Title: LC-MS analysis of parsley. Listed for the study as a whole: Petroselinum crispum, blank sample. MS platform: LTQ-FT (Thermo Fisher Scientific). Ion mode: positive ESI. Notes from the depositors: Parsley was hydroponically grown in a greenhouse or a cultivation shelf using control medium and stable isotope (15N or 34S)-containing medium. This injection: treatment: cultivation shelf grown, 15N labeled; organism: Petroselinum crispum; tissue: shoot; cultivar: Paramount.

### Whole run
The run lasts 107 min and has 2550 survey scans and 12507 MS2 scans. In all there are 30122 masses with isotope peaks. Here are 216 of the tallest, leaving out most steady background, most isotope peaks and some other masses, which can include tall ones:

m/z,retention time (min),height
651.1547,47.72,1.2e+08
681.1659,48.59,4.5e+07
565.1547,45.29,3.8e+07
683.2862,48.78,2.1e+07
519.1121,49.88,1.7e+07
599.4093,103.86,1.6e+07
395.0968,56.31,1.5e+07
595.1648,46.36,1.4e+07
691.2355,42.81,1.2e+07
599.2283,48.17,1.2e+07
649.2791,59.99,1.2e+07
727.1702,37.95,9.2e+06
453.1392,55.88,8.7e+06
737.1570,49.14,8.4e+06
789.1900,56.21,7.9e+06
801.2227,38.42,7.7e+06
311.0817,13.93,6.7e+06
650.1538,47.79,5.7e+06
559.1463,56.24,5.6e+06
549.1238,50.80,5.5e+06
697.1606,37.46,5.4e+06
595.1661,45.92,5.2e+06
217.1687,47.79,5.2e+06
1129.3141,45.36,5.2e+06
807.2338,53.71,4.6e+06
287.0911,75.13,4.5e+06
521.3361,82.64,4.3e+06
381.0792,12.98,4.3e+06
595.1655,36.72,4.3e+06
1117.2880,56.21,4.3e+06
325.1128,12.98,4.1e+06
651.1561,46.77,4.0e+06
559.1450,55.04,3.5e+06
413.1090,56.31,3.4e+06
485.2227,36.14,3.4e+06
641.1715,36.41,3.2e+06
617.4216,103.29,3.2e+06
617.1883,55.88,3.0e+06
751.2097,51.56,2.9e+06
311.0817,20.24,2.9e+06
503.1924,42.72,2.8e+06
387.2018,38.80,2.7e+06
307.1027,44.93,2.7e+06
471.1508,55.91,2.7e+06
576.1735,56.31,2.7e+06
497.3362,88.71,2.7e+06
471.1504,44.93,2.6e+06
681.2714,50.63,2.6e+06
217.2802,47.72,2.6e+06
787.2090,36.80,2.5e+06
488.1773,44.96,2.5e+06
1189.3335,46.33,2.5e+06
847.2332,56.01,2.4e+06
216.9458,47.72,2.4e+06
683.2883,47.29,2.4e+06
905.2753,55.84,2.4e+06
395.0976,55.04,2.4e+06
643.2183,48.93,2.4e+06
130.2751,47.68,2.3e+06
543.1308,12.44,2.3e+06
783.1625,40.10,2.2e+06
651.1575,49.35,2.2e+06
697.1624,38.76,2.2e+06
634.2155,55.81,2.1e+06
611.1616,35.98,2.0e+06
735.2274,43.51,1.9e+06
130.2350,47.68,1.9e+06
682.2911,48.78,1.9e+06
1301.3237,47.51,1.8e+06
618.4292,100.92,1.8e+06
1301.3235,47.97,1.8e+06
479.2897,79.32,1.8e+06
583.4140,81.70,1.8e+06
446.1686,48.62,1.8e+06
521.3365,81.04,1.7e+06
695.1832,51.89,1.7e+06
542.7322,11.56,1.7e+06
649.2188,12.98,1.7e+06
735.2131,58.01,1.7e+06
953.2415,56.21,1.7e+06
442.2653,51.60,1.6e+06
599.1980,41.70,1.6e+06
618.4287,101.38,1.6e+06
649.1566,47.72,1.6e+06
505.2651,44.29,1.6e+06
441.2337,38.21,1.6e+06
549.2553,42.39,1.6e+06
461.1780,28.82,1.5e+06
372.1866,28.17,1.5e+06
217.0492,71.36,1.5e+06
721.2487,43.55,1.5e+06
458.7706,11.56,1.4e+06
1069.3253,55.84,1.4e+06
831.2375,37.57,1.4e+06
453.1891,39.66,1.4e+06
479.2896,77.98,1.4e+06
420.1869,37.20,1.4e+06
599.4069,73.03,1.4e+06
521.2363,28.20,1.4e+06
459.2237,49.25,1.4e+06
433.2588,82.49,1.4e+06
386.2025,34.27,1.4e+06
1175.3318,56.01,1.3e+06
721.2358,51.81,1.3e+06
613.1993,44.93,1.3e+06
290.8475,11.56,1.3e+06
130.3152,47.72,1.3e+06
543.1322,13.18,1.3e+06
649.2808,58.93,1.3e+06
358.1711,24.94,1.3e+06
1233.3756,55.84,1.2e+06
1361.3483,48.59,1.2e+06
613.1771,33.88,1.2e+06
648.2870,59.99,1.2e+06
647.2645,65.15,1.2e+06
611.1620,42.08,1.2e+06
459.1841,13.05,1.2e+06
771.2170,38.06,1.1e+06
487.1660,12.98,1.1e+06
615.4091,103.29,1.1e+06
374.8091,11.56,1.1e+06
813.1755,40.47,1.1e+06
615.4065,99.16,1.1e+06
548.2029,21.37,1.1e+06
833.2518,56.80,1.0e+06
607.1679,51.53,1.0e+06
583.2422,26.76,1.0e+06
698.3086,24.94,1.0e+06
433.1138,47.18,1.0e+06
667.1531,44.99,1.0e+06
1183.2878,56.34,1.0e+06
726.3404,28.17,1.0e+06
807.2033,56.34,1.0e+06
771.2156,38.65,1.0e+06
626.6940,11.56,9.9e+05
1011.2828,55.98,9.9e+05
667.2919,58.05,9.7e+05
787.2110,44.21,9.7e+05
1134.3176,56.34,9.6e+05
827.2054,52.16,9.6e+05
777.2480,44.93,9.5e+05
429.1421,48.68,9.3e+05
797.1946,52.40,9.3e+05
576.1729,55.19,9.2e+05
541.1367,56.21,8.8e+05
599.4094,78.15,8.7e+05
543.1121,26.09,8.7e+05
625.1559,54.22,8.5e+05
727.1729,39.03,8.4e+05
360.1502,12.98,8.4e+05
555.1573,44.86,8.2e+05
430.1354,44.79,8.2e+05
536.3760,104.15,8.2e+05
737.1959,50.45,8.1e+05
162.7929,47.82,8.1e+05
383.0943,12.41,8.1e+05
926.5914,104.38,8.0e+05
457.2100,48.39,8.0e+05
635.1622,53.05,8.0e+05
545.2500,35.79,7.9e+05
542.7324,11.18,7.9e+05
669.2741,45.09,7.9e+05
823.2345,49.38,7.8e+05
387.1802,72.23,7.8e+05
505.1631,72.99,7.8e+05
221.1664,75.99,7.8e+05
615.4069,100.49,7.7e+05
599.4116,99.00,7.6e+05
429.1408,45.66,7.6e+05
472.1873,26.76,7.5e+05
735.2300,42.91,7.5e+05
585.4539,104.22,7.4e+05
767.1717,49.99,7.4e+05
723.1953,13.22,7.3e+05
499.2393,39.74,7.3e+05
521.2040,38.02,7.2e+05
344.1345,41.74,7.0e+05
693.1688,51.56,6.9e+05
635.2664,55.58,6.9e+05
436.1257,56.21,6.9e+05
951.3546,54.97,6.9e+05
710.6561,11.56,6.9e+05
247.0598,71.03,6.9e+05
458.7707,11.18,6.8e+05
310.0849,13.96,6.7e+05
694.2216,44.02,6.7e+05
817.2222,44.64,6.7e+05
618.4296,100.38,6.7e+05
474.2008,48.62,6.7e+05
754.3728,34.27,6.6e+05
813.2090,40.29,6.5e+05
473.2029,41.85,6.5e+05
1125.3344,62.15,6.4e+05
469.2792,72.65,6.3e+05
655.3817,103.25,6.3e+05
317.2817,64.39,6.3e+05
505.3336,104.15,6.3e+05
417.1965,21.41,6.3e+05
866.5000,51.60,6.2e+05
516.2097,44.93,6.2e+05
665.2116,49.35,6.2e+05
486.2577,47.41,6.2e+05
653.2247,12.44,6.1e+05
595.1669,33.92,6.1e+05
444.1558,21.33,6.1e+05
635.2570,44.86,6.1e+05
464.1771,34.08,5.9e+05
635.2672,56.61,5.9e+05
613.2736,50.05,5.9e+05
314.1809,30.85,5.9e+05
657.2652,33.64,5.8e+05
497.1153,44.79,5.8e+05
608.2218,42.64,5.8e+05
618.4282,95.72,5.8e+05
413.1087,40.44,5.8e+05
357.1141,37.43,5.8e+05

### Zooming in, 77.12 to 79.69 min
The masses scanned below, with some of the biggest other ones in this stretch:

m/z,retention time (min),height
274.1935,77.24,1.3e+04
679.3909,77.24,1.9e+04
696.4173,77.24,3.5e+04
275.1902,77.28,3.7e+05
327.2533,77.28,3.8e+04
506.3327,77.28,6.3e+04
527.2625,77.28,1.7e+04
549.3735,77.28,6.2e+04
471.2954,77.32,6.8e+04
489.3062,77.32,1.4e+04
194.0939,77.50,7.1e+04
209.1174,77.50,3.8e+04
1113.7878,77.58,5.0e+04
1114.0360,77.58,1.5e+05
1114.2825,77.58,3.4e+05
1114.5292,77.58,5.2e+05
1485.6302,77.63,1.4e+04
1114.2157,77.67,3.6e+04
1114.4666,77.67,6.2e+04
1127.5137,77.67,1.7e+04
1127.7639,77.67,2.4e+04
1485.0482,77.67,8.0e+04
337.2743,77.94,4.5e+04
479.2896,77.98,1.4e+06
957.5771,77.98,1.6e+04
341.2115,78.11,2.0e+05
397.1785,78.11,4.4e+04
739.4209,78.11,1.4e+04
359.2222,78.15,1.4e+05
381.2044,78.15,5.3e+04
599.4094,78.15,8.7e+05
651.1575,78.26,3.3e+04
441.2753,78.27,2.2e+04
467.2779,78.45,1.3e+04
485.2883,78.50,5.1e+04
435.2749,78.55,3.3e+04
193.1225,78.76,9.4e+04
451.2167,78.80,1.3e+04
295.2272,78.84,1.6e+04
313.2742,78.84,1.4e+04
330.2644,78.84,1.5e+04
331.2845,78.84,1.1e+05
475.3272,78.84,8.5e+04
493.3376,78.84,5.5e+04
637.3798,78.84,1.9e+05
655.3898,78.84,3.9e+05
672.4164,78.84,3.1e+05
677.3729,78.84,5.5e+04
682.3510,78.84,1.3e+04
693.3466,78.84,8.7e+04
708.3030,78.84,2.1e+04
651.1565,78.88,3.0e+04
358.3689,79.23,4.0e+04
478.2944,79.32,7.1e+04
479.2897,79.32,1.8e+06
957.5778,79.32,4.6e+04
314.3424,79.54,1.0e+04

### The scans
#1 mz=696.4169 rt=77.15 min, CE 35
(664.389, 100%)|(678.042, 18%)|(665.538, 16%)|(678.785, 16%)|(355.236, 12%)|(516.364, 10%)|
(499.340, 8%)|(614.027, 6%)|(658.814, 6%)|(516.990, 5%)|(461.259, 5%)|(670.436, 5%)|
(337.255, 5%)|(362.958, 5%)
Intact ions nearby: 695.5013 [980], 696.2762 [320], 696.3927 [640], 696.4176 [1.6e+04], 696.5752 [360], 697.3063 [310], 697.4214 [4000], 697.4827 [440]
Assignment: Candidate ion formulas, none certain: C33H62NO14+, score 0.10.

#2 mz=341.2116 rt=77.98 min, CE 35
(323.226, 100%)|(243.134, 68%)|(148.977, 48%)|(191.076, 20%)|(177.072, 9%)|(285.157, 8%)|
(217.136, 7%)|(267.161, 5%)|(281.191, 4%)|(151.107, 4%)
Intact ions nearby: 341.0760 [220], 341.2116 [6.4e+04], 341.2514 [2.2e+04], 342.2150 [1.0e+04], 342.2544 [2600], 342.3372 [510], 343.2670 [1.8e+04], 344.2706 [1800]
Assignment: Tentative composition C22H29O3+. This scan alone may not settle the call. Some main peaks are unassigned, so the spectrum may be mixed.

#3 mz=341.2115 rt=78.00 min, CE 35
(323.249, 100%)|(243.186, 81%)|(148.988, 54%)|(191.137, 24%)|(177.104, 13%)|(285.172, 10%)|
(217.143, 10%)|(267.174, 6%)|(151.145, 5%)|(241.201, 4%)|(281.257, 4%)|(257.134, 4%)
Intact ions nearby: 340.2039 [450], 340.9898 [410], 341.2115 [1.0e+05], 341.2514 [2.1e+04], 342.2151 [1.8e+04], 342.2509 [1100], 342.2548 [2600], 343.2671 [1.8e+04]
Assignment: Tentative composition C22H29O3+. This scan alone may not settle the call. Some main peaks are unassigned, so the spectrum may be mixed.

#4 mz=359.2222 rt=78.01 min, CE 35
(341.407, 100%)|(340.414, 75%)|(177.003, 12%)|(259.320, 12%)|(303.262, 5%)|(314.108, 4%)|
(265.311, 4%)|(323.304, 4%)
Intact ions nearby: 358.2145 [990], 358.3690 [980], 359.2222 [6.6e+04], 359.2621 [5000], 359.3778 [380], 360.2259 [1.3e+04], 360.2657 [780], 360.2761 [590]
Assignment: Tentative composition C22H31O4+. This ion alone may not settle the call. Some main peaks are unassigned, so the spectrum may be mixed.

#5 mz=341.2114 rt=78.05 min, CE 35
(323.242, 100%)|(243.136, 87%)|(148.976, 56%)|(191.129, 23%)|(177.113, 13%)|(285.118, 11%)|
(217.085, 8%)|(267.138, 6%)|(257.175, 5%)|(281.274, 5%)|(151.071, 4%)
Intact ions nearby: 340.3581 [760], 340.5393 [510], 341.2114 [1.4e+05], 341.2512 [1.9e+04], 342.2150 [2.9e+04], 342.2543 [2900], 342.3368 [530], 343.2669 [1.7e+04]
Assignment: Tentative composition C22H29O3+. This scan alone may not settle the call. Some main peaks are unassigned, so the spectrum may be mixed.

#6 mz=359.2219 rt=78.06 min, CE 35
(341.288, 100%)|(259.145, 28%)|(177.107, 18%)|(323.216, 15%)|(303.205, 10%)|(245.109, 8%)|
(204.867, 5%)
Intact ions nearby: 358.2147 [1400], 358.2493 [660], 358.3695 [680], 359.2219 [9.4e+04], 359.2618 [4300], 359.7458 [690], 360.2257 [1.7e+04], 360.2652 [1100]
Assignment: Tentative composition C22H31O4+. This ion alone may not settle the call. Some main peaks are unassigned, so the spectrum may be mixed.

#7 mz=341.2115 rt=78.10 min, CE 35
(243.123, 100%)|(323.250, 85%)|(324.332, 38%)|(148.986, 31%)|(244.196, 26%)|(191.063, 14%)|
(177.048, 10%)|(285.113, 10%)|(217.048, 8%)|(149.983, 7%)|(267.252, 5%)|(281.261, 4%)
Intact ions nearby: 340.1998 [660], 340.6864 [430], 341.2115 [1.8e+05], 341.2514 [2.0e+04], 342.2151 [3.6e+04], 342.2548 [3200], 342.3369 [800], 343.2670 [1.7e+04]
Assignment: Tentative composition C22H29O3+. This scan alone may not settle the call. Some main peaks are unassigned, so the spectrum may be mixed.

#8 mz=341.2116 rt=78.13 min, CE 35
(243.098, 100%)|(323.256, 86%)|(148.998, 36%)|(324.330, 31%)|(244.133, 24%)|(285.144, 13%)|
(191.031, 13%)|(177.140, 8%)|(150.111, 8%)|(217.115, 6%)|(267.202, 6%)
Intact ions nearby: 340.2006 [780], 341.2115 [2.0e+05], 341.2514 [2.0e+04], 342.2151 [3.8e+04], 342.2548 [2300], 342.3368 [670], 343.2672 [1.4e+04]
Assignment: Tentative composition C22H29O3+. This scan alone may not settle the call. Some main peaks are unassigned, so the spectrum may be mixed.

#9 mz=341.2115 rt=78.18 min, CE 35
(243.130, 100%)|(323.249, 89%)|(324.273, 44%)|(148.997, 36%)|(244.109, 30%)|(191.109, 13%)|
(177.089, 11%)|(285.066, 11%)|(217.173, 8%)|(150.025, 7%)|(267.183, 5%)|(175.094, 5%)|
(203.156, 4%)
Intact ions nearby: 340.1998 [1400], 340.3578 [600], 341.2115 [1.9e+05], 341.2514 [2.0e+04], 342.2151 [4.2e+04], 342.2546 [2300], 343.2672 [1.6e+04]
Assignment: Tentative composition C22H29O3+. This scan alone may not settle the call. Some main peaks are unassigned, so the spectrum may be mixed.

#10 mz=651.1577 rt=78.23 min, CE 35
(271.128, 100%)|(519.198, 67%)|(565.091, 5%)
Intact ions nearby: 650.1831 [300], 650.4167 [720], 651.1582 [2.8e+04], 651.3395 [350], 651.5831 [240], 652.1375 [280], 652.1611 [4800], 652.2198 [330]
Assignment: Ion formula C29H31O17+; adduct and structure open. This scan alone may not settle the call. Some main peaks are unassigned, so the spectrum may be mixed.

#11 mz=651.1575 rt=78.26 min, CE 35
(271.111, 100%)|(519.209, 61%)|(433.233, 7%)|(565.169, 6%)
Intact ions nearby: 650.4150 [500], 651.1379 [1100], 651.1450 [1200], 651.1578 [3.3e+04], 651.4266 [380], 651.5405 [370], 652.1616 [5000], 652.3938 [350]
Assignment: Ion formula C29H31O17+; adduct and structure open. This scan alone may not settle the call. (p = 0.96).
Peak formulas, by exact mass: 271.111 = C20H15O+

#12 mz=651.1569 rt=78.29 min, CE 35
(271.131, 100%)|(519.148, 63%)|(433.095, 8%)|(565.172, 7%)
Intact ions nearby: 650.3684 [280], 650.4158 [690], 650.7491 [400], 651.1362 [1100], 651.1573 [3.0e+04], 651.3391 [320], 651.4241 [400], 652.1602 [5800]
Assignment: Ion formula C29H31O17+; adduct and structure open. This scan alone may not settle the call.

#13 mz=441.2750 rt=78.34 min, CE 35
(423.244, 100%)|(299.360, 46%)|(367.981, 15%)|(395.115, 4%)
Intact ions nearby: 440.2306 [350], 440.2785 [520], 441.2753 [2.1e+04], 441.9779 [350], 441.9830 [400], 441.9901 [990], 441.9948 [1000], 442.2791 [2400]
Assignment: Tentative composition C27H33N6+.

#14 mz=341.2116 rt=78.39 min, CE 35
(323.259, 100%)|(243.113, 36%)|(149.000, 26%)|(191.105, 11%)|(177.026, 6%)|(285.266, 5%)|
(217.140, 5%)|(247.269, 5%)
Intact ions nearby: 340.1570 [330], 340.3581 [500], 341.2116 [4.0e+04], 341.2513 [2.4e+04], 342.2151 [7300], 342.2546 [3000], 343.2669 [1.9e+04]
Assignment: Tentative composition C22H29O3+. This ion alone may not settle the call. Some main peaks are unassigned, so the spectrum may be mixed.

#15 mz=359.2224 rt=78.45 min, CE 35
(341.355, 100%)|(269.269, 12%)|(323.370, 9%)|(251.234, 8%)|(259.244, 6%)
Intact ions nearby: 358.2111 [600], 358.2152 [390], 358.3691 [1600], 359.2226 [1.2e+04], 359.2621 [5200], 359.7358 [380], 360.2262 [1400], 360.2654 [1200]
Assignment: Tentative composition C22H31O4+. This scan alone may not settle the call. Some main peaks are unassigned, so the spectrum may be mixed.

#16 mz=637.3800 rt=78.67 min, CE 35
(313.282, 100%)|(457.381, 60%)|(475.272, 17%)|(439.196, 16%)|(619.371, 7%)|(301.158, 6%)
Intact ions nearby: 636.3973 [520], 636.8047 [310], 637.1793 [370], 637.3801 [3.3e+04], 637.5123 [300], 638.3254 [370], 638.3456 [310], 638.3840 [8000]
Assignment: Level 4: C31H47F3N8O3 | [M+H]+.
Peak formulas, by exact mass: 619.371 = C31H46F3N8O2+ (H2O lost); 475.272 = C23H33F2N8O+ (C8H15FO2 lost); 439.196 = C21H26F3N4O3+ (C10H22N4 lost); 313.282 = C14H33N8+

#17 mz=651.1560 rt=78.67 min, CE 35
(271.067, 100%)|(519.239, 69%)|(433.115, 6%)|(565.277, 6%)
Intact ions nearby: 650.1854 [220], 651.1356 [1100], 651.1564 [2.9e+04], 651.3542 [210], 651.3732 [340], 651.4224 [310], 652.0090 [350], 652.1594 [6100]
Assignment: Tentative composition C29H31O17+. (p = 0.50).
Peak formulas, by exact mass: 433.115 = C21H21O10+; 271.067 = C8H15O10+
Possible structures (probability): Malonylapiin, O=C(O)CC(=O)OCC1OC(Oc2cc(O)c3c(=O)cc(-c4ccc(O)cc4)oc3c2)C(OC2OCC(O)(CO)C2O)C(O)C1O as [M+H]+ 16%; Apigenin 7-O-(6''-malonyl-apiosyl-glucoside), O=C(O)CC(=O)OCC1OC(OCC2OC(Oc3cc(O)c4c(=O)cc(-c5ccc(O)cc5)oc4c3)C(O)C(O)C2O)C(O)C1O as [M+H]+ 5%; O=C(O)CC(=O)OCC1OC(Oc2cc3c(O)cc(O)cc3[o+]c2-c2ccc(O)cc2)C(OC2OCC(O)C(O)C2O)C(O)C1O as [M]+ 4%; not listed 75%

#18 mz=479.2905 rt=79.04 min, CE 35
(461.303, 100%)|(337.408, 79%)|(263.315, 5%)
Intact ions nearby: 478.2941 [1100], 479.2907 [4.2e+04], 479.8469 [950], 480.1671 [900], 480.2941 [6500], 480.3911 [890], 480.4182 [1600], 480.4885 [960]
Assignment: Tentative composition C29H39N2O4+. Some main peaks are unassigned, so the spectrum may be mixed.

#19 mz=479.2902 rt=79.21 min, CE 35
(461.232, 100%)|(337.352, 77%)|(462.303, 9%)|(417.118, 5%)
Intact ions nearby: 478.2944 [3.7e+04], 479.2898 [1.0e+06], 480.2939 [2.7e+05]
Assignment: Tentative composition C29H39N2O4+. Some main peaks are unassigned, so the spectrum may be mixed.

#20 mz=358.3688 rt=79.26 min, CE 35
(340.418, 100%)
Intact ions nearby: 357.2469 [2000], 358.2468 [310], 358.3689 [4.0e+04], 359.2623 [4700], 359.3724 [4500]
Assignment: Tentative composition C22H48NO2+. This scan alone may not settle the call. Some main peaks are unassigned, so the spectrum may be mixed.

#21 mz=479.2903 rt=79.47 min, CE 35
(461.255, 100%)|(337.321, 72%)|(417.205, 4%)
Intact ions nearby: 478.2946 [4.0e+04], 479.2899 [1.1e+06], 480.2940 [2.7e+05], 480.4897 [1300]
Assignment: [M+H]+ of C29H38N2O4; best candidate, uncertain: Dehydroemetine, CCC1=C(CC2NCCc3cc(OC)c(OC)cc32)CC2c3cc(OC)c(OC)cc3CCN2C1. This scan alone may not settle the call. (p = 0.58).
Peak formulas, by exact mass: 461.255 = C29H35NO4+•
Possible structures for C29H38N2O4 [M+H]+ (probability): Dehydroemetine, CCC1=C(CC2NCCc3cc(OC)c(OC)cc32)CC2c3cc(OC)c(OC)cc3CCN2C1 58%; not listed 42%

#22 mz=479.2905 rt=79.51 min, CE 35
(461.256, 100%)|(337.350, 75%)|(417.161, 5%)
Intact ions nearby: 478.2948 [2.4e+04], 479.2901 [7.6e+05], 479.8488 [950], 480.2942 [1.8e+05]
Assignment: [M+H]+ of C29H38N2O4; best candidate, uncertain: Dehydroemetine, CCC1=C(CC2NCCc3cc(OC)c(OC)cc32)CC2c3cc(OC)c(OC)cc3CCN2C1. This scan alone may not settle the call. (p = 0.58).
Peak formulas, by exact mass: 461.256 = C29H35NO4+•
Possible structures for C29H38N2O4 [M+H]+ (probability): Dehydroemetine, CCC1=C(CC2NCCc3cc(OC)c(OC)cc32)CC2c3cc(OC)c(OC)cc3CCN2C1 58%; not listed 42%

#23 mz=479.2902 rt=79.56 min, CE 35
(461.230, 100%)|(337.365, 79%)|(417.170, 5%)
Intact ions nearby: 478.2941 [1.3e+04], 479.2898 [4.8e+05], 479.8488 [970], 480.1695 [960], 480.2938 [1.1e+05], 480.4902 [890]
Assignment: Tentative composition C29H39N2O4+. Some main peaks are unassigned, so the spectrum may be mixed.

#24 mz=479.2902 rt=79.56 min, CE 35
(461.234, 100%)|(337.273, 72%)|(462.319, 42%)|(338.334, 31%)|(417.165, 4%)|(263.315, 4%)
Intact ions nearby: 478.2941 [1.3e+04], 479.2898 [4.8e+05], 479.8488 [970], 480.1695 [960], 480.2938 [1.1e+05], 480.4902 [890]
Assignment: Tentative composition C29H39N2O4+. Some main peaks are unassigned, so the spectrum may be mixed.

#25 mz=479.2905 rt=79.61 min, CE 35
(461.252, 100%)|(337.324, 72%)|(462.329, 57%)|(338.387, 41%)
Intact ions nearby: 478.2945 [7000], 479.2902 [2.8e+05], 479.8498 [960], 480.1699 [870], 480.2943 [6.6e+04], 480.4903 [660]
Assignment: Tentative composition C29H39N2O4+. This scan alone may not settle the call. Some main peaks are unassigned, so the spectrum may be mixed.

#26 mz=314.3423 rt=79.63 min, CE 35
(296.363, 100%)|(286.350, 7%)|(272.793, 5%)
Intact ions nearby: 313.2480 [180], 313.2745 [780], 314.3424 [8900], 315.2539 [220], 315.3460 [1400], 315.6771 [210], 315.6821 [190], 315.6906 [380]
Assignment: Tentative composition C20H44NO+. This scan alone may not settle the call. Some main peaks are unassigned, so the spectrum may be mixed.

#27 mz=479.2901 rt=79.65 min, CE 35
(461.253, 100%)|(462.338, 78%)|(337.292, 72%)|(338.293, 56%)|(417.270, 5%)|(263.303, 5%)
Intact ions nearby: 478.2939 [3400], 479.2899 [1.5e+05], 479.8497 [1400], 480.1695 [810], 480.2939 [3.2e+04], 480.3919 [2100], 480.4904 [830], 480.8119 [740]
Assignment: Tentative composition C29H39N2O4+. This scan alone may not settle the call.

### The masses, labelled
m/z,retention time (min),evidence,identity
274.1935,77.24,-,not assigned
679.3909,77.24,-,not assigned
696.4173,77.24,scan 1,not assigned
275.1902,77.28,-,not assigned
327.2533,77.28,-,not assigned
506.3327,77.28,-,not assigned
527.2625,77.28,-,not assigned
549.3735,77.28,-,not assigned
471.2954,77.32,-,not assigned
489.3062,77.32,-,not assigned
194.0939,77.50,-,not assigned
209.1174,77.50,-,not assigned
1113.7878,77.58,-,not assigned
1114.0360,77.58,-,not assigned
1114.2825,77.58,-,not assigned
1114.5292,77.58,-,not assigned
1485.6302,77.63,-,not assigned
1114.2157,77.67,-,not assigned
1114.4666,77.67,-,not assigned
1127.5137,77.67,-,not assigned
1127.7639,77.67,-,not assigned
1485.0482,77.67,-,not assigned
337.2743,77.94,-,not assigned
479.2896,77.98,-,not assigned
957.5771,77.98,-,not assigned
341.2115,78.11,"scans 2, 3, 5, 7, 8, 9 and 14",tentatively C22H29O3+ (the spectrum may be mixed)
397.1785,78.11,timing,probably [M+K]+ of the molecule that gives 359.2222 (tentatively C22H30O4)
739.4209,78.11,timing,probably [2M+Na]+ of the molecule that gives 359.2222 (tentatively C22H30O4)
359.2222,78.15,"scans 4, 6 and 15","tentatively C22H31O4+ (the spectrum may be mixed), which with 381.2044, 397.1785 and 739.4209 fits [M+H]+ of C22H30O4"
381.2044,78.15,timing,probably [M+Na]+ of the molecule that gives 359.2222 (tentatively C22H30O4)
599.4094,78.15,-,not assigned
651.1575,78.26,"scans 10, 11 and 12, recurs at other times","probably C29H31O17+ (the spectrum may be mixed) (perhaps background, or a peak's tail)"
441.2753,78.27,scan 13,tentatively C27H33N6+
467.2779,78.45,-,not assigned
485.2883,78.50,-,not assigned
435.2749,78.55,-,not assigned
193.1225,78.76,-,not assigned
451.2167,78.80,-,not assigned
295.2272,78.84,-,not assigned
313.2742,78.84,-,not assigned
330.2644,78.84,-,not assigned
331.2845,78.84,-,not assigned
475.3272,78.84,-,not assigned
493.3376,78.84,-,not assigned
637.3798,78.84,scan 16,probably C31H47F3N8O3 [M+H]+
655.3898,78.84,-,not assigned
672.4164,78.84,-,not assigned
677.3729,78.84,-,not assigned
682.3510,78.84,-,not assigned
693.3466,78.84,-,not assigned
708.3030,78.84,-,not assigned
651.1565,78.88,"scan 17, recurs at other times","tentatively C29H31O17+ (perhaps background, or a peak's tail)"
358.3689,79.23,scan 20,tentatively C22H48NO2+ (the spectrum may be mixed)
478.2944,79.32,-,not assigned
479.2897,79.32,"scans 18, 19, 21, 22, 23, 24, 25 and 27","tentatively Dehydroemetine, C29H38N2O4 [M+H]+"
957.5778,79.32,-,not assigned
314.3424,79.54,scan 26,tentatively C20H44NO+ (the spectrum may be mixed)

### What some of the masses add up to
- At 78.15 min, 4 masses probably come from one molecule, C22H30O4: 359.2222 [M+H]+, 381.2044 [M+Na]+, 397.1785 [M+K]+ and 739.4209 [2M+Na]+.